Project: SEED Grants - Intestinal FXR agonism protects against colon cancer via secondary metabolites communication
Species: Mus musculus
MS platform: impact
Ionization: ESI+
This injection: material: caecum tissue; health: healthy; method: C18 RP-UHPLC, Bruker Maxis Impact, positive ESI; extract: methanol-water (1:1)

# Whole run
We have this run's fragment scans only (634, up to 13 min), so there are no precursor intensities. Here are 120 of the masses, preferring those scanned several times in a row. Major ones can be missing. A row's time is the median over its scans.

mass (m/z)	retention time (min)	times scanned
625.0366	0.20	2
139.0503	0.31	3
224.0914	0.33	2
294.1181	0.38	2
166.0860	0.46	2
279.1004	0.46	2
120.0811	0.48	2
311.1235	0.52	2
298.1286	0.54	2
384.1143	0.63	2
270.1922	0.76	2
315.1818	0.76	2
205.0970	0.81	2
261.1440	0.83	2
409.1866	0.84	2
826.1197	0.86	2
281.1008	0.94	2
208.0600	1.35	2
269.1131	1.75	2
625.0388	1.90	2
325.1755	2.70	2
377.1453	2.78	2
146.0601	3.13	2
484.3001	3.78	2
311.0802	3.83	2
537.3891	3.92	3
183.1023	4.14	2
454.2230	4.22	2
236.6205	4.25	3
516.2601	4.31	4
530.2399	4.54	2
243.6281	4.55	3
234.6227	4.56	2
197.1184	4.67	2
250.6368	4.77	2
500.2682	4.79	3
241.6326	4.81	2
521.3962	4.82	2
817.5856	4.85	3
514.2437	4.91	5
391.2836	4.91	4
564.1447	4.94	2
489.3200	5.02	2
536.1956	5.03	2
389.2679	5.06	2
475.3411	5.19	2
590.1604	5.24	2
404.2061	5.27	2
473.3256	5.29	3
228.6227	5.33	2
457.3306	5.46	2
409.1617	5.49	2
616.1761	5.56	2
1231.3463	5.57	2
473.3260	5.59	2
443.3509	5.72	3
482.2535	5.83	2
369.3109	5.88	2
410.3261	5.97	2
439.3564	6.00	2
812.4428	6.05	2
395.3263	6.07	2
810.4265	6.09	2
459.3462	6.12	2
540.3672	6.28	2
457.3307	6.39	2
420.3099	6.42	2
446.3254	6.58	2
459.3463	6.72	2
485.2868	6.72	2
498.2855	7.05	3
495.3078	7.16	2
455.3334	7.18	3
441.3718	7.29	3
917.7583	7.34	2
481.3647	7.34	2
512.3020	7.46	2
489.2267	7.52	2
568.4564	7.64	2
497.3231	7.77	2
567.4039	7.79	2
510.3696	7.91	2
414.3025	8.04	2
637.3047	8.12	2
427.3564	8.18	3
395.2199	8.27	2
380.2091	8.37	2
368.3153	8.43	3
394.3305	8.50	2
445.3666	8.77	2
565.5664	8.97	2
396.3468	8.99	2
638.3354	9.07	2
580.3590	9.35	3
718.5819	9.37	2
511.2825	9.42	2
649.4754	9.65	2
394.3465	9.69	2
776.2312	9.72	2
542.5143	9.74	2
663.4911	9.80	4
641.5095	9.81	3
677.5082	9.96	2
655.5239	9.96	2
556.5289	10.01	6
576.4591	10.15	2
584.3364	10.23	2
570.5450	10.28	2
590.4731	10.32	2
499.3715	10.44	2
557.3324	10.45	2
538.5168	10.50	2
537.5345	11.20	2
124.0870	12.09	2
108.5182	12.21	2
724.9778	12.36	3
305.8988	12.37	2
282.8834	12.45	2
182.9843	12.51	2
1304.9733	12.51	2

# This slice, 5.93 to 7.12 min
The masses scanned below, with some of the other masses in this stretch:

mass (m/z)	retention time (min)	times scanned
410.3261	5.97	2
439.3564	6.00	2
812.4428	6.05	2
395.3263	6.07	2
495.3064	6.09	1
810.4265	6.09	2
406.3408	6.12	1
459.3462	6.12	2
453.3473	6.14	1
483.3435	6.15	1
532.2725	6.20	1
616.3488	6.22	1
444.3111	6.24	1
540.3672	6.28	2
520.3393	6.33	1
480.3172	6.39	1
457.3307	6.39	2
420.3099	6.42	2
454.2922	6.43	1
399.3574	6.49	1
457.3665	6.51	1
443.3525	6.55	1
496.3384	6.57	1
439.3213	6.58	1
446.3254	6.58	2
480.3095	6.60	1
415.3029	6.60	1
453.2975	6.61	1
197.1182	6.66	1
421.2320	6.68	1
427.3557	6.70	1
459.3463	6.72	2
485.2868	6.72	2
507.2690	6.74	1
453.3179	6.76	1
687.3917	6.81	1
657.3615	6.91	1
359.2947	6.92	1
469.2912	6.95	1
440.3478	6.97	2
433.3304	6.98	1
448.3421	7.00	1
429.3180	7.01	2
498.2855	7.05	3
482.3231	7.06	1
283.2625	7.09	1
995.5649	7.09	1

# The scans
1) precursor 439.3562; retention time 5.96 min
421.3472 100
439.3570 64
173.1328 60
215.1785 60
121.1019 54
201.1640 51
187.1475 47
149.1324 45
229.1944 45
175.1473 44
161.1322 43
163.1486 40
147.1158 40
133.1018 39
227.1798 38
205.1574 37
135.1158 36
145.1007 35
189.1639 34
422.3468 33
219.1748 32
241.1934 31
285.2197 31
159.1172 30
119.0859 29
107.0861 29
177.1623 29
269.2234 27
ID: The ion is C30H47O2+.
Fragment ions:
- 107.0861 C8H11+
- 119.0859 C9H11+
- 121.1019 C9H13+
- 133.1018 C10H13+
- 145.1007 C11H13+
- 149.1324 C11H17+
- 159.1172 C12H15+
- 161.1322 C12H17+
- 163.1486 C12H19+
- 173.1328 C13H17+
- 175.1473 C13H19+
- 187.1475 C14H19+
- 189.1639 C14H21+
- 201.1640 C15H21+
- 219.1748 C15H23O+
- 227.1798 C17H23+
- 229.1944 C17H25+
- 421.3472 C30H45O+ (loss of H2O)
- 439.3570 precursor

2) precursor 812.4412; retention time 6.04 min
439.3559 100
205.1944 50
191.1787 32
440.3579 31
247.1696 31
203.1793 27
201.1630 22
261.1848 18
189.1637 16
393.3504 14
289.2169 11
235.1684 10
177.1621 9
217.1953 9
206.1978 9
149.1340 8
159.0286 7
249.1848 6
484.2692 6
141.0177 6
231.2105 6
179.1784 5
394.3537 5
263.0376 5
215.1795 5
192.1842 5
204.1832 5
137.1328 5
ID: Likely formula C41H62O15 ([M+NH4]+, ion C41H66NO15+). Likely class: Prenol lipids.
Structure candidates for C41H62O15 [M+NH4]+, most likely first:
- Betavulgaroside IV, CC1(C)CCC2(C(=O)O)CCC3(C)C(=CCC4C5(C)CCC(OC6OC(C(=O)O)C(O)C(OC(OCC(=O)O)C(O)C(=O)O)C6O)C(C)(C)C5CCC43C)C2C1 0.48
- CC1C(OC2OC(C(=O)O)C(O)C(O)C2OC2OC(C(=O)O)C(O)C(O)C2O)CCC2(C)C1CCC1(C)C2CC=C2C3CC(C)(C(=O)O)CCC3(C)CCC21C 0.09
- other 0.43
Fragment ions:
- 137.1328 C10H17+
- 141.0177 C6H5O4+
- 159.0286 C6H7O5+
- 189.1637 C14H21+
- 191.1787 C14H23+
- 201.1630 C15H21+
- 203.1793 C15H23+
- 205.1944 C15H25+
- 215.1795 C16H23+
- 217.1953 C16H25+
- 231.2105 C17H27+
- 235.1684 C15H23O2+
- 247.1696 C16H23O2+
- 249.1848 C16H25O2+
- 261.1848 C17H25O2+
- 289.2169 C19H29O2+
- 393.3504 C29H45+
- 439.3559 C30H47O2+
- 484.2692 C28H38NO6+

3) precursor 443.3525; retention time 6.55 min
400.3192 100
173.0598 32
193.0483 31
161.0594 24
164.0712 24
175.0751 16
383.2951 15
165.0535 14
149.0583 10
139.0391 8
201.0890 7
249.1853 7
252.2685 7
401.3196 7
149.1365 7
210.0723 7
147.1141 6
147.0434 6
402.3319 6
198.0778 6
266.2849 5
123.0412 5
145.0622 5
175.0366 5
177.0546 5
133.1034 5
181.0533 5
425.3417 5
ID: Best ion formula, uncertain: C29H47O3+. This scan alone may not settle the call. Much of the strong signal is not assigned to this ion.

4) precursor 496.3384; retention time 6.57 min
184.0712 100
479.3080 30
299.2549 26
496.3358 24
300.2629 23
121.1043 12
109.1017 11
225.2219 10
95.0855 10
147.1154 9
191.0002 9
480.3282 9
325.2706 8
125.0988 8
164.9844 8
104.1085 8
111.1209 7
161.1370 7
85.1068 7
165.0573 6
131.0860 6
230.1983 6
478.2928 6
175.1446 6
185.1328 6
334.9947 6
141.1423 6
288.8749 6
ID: Best ion formula, uncertain: C24H51NO7P+.

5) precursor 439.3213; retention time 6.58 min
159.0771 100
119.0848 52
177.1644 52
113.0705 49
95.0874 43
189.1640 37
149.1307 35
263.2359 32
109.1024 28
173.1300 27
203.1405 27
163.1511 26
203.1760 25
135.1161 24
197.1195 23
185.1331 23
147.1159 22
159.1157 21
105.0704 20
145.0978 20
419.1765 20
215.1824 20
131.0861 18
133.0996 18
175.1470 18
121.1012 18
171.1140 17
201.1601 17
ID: Best ion formula, uncertain: C29H43O3+. This scan alone may not settle the call. Much of the strong signal is not assigned to this ion.

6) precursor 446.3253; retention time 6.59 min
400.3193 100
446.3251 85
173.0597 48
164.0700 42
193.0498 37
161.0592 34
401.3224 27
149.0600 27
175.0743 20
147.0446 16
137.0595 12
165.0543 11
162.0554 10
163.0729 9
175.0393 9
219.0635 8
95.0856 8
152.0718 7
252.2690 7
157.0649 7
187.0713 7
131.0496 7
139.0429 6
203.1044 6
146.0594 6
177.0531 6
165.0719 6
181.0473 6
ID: The ion is C27H44NO4+.
Fragment ions:
- 95.0856 C7H11+
- 131.0496 C9H7O+
- 137.0595 C8H9O2+
- 146.0594 C9H8NO+
- 147.0446 C9H7O2+
- 149.0600 C9H9O2+
- 157.0649 C11H9O+
- 161.0592 C10H9O2+
- 162.0554 C9H8NO2+
- 164.0700 C9H10NO2+
- 165.0543 C9H9O3+
- 173.0597 C11H9O2+
- 175.0393 C10H7O3+
- 193.0498 C10H9O4+
- 252.2690 C17H34N+
- 446.3251 precursor

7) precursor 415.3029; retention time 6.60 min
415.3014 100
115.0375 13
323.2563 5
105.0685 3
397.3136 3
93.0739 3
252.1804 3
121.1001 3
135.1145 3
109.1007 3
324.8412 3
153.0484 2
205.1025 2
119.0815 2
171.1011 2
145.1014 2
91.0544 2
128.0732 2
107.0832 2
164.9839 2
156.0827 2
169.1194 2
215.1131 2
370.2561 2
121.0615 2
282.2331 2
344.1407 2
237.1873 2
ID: The ion is C21H44NaO6+. This scan alone may not settle the call.

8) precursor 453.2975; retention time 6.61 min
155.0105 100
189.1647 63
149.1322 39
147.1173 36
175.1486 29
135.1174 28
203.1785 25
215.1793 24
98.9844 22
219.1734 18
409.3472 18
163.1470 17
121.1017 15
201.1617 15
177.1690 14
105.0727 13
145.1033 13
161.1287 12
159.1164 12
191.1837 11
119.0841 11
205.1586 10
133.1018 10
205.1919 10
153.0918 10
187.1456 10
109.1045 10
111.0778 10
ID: The ion is C29H41O4+. This scan alone may not settle the call.

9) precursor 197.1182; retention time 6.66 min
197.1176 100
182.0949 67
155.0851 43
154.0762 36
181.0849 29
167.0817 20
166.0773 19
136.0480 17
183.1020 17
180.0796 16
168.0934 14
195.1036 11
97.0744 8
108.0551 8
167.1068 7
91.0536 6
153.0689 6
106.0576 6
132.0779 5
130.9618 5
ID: Losses from the precursor: CH5N to 166.0773. By mass alone: 155.0851 C12H11+. No formula scored well. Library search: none.

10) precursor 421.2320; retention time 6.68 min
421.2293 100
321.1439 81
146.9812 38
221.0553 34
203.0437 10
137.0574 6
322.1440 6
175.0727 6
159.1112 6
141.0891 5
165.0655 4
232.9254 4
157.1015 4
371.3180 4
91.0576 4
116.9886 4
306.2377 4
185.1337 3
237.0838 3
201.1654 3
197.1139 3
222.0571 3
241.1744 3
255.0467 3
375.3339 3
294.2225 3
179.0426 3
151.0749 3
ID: [M+Na]+ of C18H39O7P. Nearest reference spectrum Tri(butoxyethyl)phosphate, CCCCOCCOP(=O)(OCCOCCCC)OCCOCCCC; the fit is partial, so an isomer is as likely.
Fragment ions:
- 141.0891 C6H14NaO2+
- 146.9812 C2H5NaO4P+
- 203.0437 C6H13NaO4P+
- 221.0553 C6H15NaO5P+
- 321.1439 C12H27NaO6P+
- 421.2293 precursor

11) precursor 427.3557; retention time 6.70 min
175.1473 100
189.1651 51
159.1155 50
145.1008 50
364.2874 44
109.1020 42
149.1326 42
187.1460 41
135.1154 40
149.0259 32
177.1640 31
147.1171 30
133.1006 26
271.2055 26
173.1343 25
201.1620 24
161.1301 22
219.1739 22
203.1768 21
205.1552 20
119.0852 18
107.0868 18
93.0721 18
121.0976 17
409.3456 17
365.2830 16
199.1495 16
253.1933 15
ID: Best ion formula, uncertain: C29H47O2+. This scan alone may not settle the call.

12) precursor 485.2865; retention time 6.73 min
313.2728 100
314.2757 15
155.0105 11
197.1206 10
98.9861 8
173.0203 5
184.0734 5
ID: C22H45O9P, seen as [M+H]+: LPG 16:0. (lysophosphatidylglycerol).
Fragment ions:
- 155.0105 C3H8O5P+
- 173.0203 C3H10O6P+
- 313.2728 C19H37O3+

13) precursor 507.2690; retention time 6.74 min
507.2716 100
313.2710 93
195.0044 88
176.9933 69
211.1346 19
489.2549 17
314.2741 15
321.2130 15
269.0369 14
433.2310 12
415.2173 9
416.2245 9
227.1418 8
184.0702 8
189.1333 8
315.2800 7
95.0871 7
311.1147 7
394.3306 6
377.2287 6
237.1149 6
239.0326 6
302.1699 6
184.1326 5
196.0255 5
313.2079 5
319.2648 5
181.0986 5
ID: Elutes with scan 12, and together they fit one molecule, C22H45O9P, as [M+H]+ there and [M+Na]+ here. So this ion is probably C22H45NaO9P+.

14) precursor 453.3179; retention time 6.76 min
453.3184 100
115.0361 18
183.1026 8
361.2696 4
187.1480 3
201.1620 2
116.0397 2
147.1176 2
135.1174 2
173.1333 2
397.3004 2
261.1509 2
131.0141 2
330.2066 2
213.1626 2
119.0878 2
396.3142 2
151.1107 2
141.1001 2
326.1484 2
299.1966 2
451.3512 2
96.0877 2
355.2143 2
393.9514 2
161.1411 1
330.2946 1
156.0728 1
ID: By mass alone: 173.1333 C13H17+, 135.1174 C10H15+. No formula scored well. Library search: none.

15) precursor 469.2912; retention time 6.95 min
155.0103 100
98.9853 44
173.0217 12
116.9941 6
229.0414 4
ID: Best ion formula, uncertain: C22H46O8P+. This scan alone may not settle the call.
Fragment ions:
- 155.0103 C3H8O5P+
- 173.0217 C3H10O6P+

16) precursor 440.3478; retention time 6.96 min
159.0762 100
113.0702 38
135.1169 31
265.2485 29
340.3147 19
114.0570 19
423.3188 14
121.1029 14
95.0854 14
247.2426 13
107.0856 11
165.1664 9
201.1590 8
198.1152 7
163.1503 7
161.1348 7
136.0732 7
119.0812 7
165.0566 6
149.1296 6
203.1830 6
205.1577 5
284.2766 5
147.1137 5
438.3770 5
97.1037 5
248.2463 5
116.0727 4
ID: Tentatively the lipid FA 18:1 amide of citrulline (C24H45N3O4, [M+H]+).
Fragment ions:
- 95.0854 C7H11+
- 107.0856 C8H11+
- 113.0702 C5H9N2O+
- 119.0812 C4H11N2O2+
- 135.1169 C10H15+
- 147.1137 C6H15N2O2+
- 159.0762 C6H11N2O3+
- 201.1590 C10H21N2O2+
- 247.2426 C18H31+

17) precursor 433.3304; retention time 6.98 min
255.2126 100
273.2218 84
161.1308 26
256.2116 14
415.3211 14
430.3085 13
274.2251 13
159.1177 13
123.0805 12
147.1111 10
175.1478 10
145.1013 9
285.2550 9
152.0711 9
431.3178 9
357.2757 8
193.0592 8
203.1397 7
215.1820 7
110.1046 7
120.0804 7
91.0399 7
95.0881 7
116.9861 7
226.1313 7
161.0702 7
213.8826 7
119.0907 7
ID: The ion is C27H45O4+.

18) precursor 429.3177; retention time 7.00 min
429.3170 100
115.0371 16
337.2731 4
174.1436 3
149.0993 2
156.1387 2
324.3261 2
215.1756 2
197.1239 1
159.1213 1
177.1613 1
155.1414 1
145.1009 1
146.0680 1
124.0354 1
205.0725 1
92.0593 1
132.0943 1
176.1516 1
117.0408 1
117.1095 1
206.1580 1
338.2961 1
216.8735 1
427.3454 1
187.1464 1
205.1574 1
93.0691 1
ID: Best ion formula, uncertain: C22H46NaO6+.
Fragment ions:
- 93.0691 C7H9+
- 115.0371 C3H8NaO3+
- 145.1009 C11H13+
- 337.2731 C21H37O3+
- 429.3170 precursor

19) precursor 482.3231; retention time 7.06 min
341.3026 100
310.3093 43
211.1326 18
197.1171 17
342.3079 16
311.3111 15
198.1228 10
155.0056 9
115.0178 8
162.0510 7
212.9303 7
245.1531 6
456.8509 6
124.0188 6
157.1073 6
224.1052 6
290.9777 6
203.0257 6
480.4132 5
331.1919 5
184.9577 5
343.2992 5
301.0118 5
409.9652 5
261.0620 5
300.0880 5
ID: The ion is C23H49NO7P+. This ion alone may not settle the call.

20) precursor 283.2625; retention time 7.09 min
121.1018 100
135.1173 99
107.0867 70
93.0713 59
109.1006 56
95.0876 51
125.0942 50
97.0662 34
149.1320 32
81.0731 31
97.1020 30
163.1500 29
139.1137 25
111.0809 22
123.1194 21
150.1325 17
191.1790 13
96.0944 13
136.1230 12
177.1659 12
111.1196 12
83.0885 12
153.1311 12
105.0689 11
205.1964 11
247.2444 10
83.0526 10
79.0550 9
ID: The ion is C18H35O2+. This ion alone may not settle the call.

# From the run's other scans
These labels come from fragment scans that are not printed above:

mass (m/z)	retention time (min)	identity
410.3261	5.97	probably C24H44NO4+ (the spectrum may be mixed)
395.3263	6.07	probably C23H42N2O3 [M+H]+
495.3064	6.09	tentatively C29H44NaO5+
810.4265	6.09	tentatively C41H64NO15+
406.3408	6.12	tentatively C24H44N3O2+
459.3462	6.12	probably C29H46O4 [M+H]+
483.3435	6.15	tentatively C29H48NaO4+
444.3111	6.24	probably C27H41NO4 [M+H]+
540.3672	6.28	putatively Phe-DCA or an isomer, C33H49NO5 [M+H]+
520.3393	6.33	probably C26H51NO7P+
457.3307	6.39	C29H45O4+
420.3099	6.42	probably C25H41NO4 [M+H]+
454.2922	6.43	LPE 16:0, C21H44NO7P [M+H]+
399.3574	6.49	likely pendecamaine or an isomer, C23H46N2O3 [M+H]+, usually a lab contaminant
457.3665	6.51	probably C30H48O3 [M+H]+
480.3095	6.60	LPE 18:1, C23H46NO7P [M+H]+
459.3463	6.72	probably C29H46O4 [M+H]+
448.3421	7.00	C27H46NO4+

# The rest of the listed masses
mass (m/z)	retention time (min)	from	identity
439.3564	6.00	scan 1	C30H47O2+
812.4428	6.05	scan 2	probably C41H62O15 [M+NH4]+
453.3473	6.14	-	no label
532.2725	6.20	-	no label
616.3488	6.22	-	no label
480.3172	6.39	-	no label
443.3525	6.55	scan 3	tentatively C29H47O3+ (the spectrum may be mixed)
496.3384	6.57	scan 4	tentatively C24H51NO7P+
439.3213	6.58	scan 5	tentatively C29H43O3+ (the spectrum may be mixed)
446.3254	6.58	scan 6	C27H44NO4+
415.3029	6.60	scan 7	probably C21H44NaO6+
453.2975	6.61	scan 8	probably C29H41O4+
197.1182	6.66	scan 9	no label
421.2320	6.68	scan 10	tentatively Tri(butoxyethyl)phosphate or an isomer, C18H39O7P [M+Na]+, usually a lab contaminant
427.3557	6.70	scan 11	tentatively C29H47O2+
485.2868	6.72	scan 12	putatively LPG 16:0, C22H45O9P [M+H]+
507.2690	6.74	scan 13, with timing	probably [M+Na]+ of the molecule that gives 485.2868 (putatively LPG 16:0)
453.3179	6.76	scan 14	no label
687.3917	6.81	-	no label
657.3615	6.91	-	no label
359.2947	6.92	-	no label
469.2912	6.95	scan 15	tentatively C22H46O8P+
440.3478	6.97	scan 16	tentatively FA 18:1 amide of citrulline, C24H45N3O4 [M+H]+
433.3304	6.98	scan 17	probably C27H45O4+
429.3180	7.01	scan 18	tentatively C22H46NaO6+
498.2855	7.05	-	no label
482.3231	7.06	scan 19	probably C23H49NO7P+
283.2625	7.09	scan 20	probably C18H35O2+
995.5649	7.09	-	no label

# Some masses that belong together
- At 6.72 min, 2 masses probably come from one molecule, putatively LPG 16:0 (C22H45O9P): 485.2868 [M+H]+ and 507.2690 [M+Na]+.